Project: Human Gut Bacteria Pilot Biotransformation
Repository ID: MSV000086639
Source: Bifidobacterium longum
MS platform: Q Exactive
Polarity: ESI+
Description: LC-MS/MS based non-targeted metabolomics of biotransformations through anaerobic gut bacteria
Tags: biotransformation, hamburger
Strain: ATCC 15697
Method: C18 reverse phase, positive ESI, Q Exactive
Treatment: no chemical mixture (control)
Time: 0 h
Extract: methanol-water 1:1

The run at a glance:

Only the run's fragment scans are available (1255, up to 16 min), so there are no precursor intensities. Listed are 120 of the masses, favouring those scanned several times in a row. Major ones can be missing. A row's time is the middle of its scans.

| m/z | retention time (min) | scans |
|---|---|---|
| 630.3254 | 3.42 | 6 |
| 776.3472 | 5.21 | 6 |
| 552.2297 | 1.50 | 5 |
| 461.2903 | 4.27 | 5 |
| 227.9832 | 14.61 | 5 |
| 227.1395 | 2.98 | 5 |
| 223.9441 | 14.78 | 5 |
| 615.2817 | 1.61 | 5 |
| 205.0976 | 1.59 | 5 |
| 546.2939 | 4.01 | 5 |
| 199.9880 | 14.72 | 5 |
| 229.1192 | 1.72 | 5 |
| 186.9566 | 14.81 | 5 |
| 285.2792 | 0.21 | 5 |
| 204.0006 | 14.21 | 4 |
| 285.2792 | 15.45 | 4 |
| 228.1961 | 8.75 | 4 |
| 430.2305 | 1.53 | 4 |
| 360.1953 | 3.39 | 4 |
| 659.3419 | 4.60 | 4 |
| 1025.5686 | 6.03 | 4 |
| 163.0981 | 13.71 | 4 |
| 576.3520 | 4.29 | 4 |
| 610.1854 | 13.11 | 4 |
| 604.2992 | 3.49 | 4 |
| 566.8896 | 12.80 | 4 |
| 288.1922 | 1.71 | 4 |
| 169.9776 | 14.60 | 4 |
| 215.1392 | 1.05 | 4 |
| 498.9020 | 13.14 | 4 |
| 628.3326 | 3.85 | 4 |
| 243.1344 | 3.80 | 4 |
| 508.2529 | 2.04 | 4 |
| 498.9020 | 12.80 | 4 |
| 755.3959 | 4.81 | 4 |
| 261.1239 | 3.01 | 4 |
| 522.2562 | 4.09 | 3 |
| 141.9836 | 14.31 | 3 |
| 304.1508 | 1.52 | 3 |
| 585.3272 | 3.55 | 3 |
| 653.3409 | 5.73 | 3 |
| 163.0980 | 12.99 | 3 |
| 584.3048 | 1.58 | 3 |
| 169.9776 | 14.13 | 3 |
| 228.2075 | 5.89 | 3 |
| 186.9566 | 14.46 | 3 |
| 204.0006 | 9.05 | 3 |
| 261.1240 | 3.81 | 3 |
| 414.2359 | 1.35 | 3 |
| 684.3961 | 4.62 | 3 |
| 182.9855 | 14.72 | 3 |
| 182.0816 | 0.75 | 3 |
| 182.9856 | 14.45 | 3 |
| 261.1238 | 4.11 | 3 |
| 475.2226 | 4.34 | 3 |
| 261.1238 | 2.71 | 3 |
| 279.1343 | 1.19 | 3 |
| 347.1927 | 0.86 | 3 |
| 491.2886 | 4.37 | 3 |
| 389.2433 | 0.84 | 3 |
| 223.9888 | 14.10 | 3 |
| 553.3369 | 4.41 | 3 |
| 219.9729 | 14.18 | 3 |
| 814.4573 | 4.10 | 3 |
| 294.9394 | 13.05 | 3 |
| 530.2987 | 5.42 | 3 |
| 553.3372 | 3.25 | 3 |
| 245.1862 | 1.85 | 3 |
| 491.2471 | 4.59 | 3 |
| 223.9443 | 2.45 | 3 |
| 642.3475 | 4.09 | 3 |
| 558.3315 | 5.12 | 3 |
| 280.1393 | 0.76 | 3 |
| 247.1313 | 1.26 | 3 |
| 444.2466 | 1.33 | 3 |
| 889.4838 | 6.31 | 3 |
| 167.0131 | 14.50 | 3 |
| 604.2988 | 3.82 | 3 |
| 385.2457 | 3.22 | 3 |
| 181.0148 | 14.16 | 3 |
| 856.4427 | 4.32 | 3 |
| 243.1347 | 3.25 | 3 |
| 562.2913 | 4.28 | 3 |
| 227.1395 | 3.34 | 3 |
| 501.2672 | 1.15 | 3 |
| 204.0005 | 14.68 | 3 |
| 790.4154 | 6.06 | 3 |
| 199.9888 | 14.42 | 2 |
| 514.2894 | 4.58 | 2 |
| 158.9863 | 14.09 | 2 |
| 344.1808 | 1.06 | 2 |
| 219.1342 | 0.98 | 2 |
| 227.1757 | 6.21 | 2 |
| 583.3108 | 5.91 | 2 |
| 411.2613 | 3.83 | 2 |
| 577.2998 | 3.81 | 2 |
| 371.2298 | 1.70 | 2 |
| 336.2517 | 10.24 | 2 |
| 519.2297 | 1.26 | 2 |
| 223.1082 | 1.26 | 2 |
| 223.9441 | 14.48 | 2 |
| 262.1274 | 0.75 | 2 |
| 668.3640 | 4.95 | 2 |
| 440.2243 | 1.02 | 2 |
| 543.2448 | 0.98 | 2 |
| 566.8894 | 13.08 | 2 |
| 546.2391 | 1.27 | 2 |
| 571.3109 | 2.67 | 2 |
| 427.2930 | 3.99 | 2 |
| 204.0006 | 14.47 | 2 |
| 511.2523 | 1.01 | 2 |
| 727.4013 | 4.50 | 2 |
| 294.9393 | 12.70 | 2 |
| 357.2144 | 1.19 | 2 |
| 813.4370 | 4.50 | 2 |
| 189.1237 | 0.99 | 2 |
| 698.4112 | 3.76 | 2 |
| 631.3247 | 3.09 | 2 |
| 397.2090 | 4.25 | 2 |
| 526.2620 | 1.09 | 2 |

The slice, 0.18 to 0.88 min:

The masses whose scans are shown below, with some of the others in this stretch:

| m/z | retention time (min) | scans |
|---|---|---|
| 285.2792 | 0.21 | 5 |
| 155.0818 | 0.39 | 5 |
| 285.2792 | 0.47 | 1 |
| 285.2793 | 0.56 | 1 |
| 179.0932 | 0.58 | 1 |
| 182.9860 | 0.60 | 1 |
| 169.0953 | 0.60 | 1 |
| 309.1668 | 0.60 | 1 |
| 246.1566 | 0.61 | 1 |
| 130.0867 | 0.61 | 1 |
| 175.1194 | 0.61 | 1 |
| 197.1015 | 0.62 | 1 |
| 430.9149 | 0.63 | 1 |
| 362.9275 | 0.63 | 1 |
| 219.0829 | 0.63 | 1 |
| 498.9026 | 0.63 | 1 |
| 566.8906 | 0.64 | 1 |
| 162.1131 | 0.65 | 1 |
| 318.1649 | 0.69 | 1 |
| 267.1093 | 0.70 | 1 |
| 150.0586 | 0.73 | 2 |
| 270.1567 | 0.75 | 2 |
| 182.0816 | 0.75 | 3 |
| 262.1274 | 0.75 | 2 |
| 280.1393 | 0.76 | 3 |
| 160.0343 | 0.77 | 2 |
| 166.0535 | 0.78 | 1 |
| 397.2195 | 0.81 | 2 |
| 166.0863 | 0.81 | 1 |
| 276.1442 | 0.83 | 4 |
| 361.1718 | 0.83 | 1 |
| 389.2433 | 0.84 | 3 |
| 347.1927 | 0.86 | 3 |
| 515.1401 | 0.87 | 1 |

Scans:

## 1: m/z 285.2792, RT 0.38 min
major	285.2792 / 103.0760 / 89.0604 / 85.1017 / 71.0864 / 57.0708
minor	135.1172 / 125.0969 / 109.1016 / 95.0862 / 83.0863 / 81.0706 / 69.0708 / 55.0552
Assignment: Likely stearic acid, CCCCCCCCCCCCCCCCCC(=O)O or a close isomer (C18H36O2, [M+H]+). (p = 0.83). Class: Fatty Acyls.
Possible structures for C18H36O2 [M+H]+ (probability):
  0.26 stearic acid, CCCCCCCCCCCCCCCCCC(=O)O
  0.06 ethyl hexadecanoate, CCCCCCCCCCCCCCCC(=O)OCC
  0.68 not listed
Fragment ions:
  m/z 55.0552 C4H7+
  m/z 57.0708 C4H9+
  m/z 69.0708 C5H9+
  m/z 71.0864 C5H11+
  m/z 81.0706 C6H9+
  m/z 83.0863 C6H11+
  m/z 85.1017 C6H13+
  m/z 95.0862 C7H11+
  m/z 103.0760 C5H11O2+ loss of C13H26
  m/z 109.1016 C8H13+
  m/z 125.0969 C8H13O+
  m/z 135.1172 C10H15+
  m/z 285.2792 C18H37O2+ precursor

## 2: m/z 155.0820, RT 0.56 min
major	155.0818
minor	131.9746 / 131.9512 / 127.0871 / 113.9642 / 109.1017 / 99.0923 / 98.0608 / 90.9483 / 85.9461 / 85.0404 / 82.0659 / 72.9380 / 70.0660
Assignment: Tentatively Cyclo-prolylglycine, O=C1NCC(=O)N2CCCC12 or a related isomer (C7H10N2O2, [M+H]+). (p = 0.63). Class: Carboxylic acids and derivatives.
Fragment ions:
  m/z 70.0660 C4H8N+ loss of C3H3NO2
  m/z 82.0659 C5H8N+ loss of C2H3NO2
  m/z 85.0404 C3H5N2O+ loss of C4H6O
  m/z 98.0608 C5H8NO+ loss of C2H3NO
  m/z 99.0923 C5H11N2+ loss of C2O2
  m/z 127.0871 C6H11N2O+ loss of CO
  m/z 155.0818 C7H11N2O2+ precursor

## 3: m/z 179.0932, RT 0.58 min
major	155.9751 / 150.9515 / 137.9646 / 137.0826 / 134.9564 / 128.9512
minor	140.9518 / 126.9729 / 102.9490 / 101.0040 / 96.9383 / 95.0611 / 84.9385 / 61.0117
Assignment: Ion formula C8H11N4O+; adduct and structure open. This scan alone may not settle the call. Much of the strong signal is not assigned to this ion.

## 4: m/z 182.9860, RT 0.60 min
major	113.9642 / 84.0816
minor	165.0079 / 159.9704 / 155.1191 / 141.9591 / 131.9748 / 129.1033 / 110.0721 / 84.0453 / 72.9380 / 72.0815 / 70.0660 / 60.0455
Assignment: Reads as inorganic or metal-containing ion. This scan alone may not settle the call. (p = 0.77)

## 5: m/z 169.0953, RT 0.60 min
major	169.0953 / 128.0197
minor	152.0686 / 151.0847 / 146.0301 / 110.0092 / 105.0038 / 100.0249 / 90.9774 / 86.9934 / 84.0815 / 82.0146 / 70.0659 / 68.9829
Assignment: Likely magnesium adduct ion: MgC7H15NO2+. (p = 0.58)

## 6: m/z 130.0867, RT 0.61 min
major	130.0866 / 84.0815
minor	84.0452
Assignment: [M+H]+ of C6H11NO2; best candidate, uncertain: Pipecolic acid, O=C(O)C1CCCCN1. (p = 0.70).
Possible structures for C6H11NO2 [M+H]+ (probability):
  0.70 Pipecolic acid, O=C(O)C1CCCCN1
  0.30 not listed
Fragment ions:
  m/z 84.0452 C4H6NO+ loss of C2H6O
  m/z 84.0815 C5H10N+ loss of CH2O2
  m/z 130.0866 C6H12NO2+ precursor

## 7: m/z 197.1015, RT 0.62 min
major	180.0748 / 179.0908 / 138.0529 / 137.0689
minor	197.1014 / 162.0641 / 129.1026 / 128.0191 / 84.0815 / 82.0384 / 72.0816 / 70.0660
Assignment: C6H14N4O2, seen as [M+Na]+. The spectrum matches Arginine, N=C(N)NCCCC(N)C(=O)O (MSI level 2). No standard was run, so an isomer is possible.
Fragment ions:
  m/z 137.0689 C5H10N2NaO+ loss of CH4N2O
  m/z 138.0529 C5H9NNaO2+ loss of CH5N3
  m/z 179.0908 C6H12N4NaO+ loss of H2O
  m/z 180.0748 C6H11N3NaO2+ loss of NH3
  m/z 197.1014 C6H14N4NaO2+ precursor

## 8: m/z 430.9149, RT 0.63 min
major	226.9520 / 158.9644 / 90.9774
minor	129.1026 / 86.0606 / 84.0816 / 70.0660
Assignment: Reads as salt cluster ion. (p = 0.84)

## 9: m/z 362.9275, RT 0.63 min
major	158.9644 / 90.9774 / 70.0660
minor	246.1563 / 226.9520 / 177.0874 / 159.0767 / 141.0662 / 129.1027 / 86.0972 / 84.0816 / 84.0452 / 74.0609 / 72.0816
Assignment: Reads as salt cluster ion. (p = 0.80)

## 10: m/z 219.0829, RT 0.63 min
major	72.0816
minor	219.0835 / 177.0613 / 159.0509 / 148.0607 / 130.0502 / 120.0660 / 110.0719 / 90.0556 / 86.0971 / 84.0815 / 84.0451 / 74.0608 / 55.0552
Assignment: Appears at about the same time as scan 7, and the two masses fit one molecule, C6H14N4O2, as [M+Na]+ there and [M+2Na-H]+ here. Going by this scan only: Formula: undetermined. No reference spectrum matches.

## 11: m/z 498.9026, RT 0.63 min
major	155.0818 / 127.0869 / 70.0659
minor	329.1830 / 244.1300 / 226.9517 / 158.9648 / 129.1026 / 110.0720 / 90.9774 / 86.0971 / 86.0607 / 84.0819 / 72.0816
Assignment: Reads as salt cluster ion. This scan alone may not settle the call. (p = 0.94)

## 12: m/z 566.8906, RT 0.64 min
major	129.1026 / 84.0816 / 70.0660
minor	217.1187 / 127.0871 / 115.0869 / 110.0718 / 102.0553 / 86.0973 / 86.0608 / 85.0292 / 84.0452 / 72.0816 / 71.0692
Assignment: Reads as salt cluster ion. This scan alone may not settle the call. (p = 0.78)

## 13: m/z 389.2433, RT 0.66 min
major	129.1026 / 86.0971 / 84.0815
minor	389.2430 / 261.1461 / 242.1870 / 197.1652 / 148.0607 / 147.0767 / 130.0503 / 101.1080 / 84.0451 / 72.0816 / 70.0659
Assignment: Formula candidates: C22H33N2O4+ 0.83. The first would be C22H32N2O4 as [M+H]+. If C22H33N2O4+: peaks explained: 197.1652 C11H21N2O+, 147.0767 C5H11N2O3+, 130.0503 C5H8NO3+, 129.1026 C6H13N2O+, 101.1080 C5H13N2+, 86.0971 C5H12N+, 84.0815 C5H10N+, 72.0816 C4H10N+, 70.0659 C4H8N+. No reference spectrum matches.

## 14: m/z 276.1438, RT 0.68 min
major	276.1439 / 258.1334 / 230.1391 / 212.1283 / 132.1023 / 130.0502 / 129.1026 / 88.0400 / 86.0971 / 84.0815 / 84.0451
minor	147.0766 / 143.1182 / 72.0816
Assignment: Tentative composition C12H22NO6+. (p = 0.80).
Fragment ions:
  m/z 72.0816 C4H10N+
  m/z 84.0451 C4H6NO+ loss of C8H16O5
  m/z 84.0815 C5H10N+ loss of C7H12O6
  m/z 86.0971 C5H12N+ loss of C7H10O6
  m/z 88.0400 C3H6NO2+ loss of C9H16O4
  m/z 130.0502 C5H8NO3+ loss of C7H14O3
  m/z 132.1023 C6H14NO2+ loss of C6H8O4
  m/z 212.1283 C11H18NO3+ loss of CH2O2 + H2O
  m/z 230.1391 C11H20NO4+ loss of CH2O2
  m/z 276.1439 C12H22NO6+ precursor

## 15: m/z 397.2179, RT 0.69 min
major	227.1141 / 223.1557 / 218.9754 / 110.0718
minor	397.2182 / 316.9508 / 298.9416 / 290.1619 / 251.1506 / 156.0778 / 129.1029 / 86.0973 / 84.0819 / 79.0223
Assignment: Tentatively CC(C)CC(NC(=O)C(N)Cc1cnc[nH]1)C(=O)NC(CCC(N)=O)C(=O)O or a related isomer (C17H28N6O5, [M+H]+). (p = 0.50).
Fragment ions:
  m/z 84.0819 C5H10N+
  m/z 86.0973 C5H12N+
  m/z 110.0718 C5H8N3+
  m/z 129.1029 C6H13N2O+
  m/z 156.0778 C6H10N3O2+
  m/z 227.1141 C9H15N4O3+ loss of C8H14N2O2
  m/z 251.1506 C12H19N4O2+ loss of C5H10N2O3
  m/z 290.1619 C14H20N5O2+ loss of C3H9NO3
  m/z 397.2182 C17H29N6O5+ precursor

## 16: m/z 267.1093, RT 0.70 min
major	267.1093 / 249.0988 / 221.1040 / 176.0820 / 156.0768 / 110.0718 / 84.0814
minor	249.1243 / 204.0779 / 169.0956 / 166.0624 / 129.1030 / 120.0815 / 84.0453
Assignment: Tentatively O=C1CCC(C(=O)NC(Cc2cnc[nH]2)C(=O)O)N1 or a related isomer (C11H14N4O4, [M+H]+). (p = 0.50). Class: Carboxylic acids and derivatives.
Possible structures for C11H14N4O4 [M+H]+ (probability):
  0.28 O=C1CCC(C(=O)NC(Cc2cnc[nH]2)C(=O)O)N1
  0.72 not listed
Fragment ions:
  m/z 84.0453 C4H6NO+ loss of C7H9N3O3
  m/z 84.0814 C5H10N+ loss of C6H5N3O4
  m/z 110.0718 C5H8N3+ loss of C6H7NO4
  m/z 120.0815 C8H10N+ loss of C3H5N3O4
  m/z 156.0768 C6H10N3O2+ loss of C5H5NO2
  m/z 166.0624 C7H8N3O2+ loss of C4H7NO2
  m/z 176.0820 C9H10N3O+ loss of C2H5NO3
  m/z 204.0779 C10H10N3O2+ loss of CH5NO2
  m/z 221.1040 C10H13N4O2+ loss of CH2O2
  m/z 249.0988 C11H13N4O3+ loss of H2O
  m/z 267.1093 C11H15N4O4+ precursor

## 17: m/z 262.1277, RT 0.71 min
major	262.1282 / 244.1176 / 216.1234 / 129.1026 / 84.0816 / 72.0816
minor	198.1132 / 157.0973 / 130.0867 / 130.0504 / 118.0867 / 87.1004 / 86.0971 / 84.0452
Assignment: Precursor loses H2O to 244.1176, CH2O2 to 216.1234. Small ions: 130.0867 C6H12NO2+, 130.0504 C5H8NO3+, 129.1026 C6H13N2O+, 118.0867 C5H12NO2+, 86.0971 C5H12N+, 84.0816 C5H10N+, 84.0452 C4H6NO+, 72.0816 C4H10N+. Often a marker: 86.0971 (leucine or isoleucine immonium), 84.0816 (lysine or pipecolate immonium); isomers are possible. Formula: undetermined. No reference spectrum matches.

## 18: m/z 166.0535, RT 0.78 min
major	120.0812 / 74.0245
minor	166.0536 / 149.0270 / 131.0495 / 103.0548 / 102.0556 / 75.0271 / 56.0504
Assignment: [M+H]+ of C5H11NO3S, probably Methionine sulfoxide, C[S+]([O-])CCC(N)C(=O)O. Much of the strong signal is not assigned to this ion.

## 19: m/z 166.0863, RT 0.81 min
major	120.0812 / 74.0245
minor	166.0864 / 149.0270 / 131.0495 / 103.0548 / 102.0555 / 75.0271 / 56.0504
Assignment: Precursor loses CH2O2 to 120.0812. Formula candidates: C9H12NO2+ 0.90. The first would be C9H11NO2 as [M+H]+. If C9H12NO2+: fragments: 120.0812 C8H10N+, 102.0555 C4H8NO2+, 74.0245 C2H4NO2+, 56.0504 C3H6N+. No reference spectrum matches.

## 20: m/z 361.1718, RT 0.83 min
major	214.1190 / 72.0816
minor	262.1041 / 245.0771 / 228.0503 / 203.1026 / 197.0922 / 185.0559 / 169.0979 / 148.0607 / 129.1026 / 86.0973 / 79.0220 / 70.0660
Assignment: Tentatively Val-Asn-Glu, CC(C)C(N)C(=O)NC(CC(N)=O)C(=O)NC(CCC(=O)O)C(=O)O or a related isomer (C14H24N4O7, [M+H]+). (p = 0.61).
Fragment ions:
  m/z 70.0660 C4H8N+
  m/z 72.0816 C4H10N+
  m/z 86.0973 C5H12N+
  m/z 129.1026 C6H13N2O+
  m/z 148.0607 C5H10NO4+
  m/z 169.0979 C8H13N2O2+ loss of C6H12N2O5
  m/z 185.0559 C7H9N2O4+ loss of C7H16N2O3
  m/z 197.0922 C9H13N2O3+ loss of C5H12N2O4
  m/z 203.1026 C8H15N2O4+ loss of C6H10N2O3
  m/z 214.1190 C9H16N3O3+ loss of C5H9NO4
  m/z 228.0503 C9H10NO6+ loss of C5H15N3O
  m/z 245.0771 C9H13N2O6+ loss of C5H12N2O
  m/z 262.1041 C9H16N3O6+ loss of C5H9NO

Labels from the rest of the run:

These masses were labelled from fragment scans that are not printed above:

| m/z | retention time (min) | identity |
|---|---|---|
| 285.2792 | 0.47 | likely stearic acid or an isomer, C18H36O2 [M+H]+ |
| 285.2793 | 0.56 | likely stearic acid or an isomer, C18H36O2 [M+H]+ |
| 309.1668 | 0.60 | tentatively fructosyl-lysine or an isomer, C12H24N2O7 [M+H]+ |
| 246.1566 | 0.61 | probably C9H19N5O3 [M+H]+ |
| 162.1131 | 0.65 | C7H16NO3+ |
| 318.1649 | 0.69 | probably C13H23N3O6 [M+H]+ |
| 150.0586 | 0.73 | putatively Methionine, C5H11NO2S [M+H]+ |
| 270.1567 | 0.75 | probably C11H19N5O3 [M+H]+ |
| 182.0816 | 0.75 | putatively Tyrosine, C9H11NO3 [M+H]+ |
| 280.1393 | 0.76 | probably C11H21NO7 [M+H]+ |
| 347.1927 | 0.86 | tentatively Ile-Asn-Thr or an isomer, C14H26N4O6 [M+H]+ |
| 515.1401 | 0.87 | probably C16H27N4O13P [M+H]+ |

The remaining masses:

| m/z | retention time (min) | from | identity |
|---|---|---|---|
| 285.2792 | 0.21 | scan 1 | likely stearic acid or an isomer, C18H36O2 [M+H]+ |
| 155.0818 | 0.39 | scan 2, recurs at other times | tentatively Cyclo-prolylglycine or an isomer, C7H10N2O2 [M+H]+ (perhaps background, or a peak's tail) |
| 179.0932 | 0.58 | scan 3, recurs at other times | probably C8H11N4O+ (the spectrum may be mixed) (perhaps background, or a peak's tail) |
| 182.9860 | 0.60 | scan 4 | probably an inorganic or metal-containing ion |
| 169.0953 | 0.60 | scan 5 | probably a magnesium adduct ion |
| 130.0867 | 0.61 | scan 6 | tentatively Pipecolic acid, C6H11NO2 [M+H]+ |
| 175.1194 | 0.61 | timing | probably [M+H]+ of the molecule that gives 197.1015 (putatively Arginine) |
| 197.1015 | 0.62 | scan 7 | putatively Arginine, C6H14N4O2 [M+Na]+ |
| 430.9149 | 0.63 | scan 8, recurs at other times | probably a salt cluster ion (perhaps background, or a peak's tail) |
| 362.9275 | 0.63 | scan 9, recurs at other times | probably a salt cluster ion (perhaps background, or a peak's tail) |
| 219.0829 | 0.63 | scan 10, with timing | probably [M+2Na-H]+ of the molecule that gives 197.1015 (putatively Arginine) |
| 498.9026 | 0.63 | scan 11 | probably a salt cluster ion |
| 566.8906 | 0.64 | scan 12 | probably a salt cluster ion |
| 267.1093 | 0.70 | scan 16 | tentatively O=C1CCC(C(=O)NC(Cc2cnc[nH]2)C(=O)O)N1 or an isomer, C11H14N4O4 [M+H]+ |
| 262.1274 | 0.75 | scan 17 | unknown |
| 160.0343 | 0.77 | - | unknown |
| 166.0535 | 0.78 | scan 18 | likely Methionine sulfoxide, C5H11NO3S [M+H]+ (the spectrum may be mixed) |
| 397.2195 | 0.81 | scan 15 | tentatively CC(C)CC(NC(=O)C(N)Cc1cnc[nH]1)C(=O)NC(CCC(N)=O)C(=O)O or an isomer, C17H28N6O5 [M+H]+ |
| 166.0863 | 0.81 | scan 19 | unknown |
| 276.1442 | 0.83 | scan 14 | tentatively C12H22NO6+ |
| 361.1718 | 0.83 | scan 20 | tentatively Val-Asn-Glu or an isomer, C14H24N4O7 [M+H]+ |
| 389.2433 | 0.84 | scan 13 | unknown |

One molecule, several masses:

- At 0.62 min, 3 masses probably come from one molecule, putatively Arginine (C6H14N4O2): 197.1015 [M+Na]+, 175.1194 [M+H]+ and 219.0829 [M+2Na-H]+.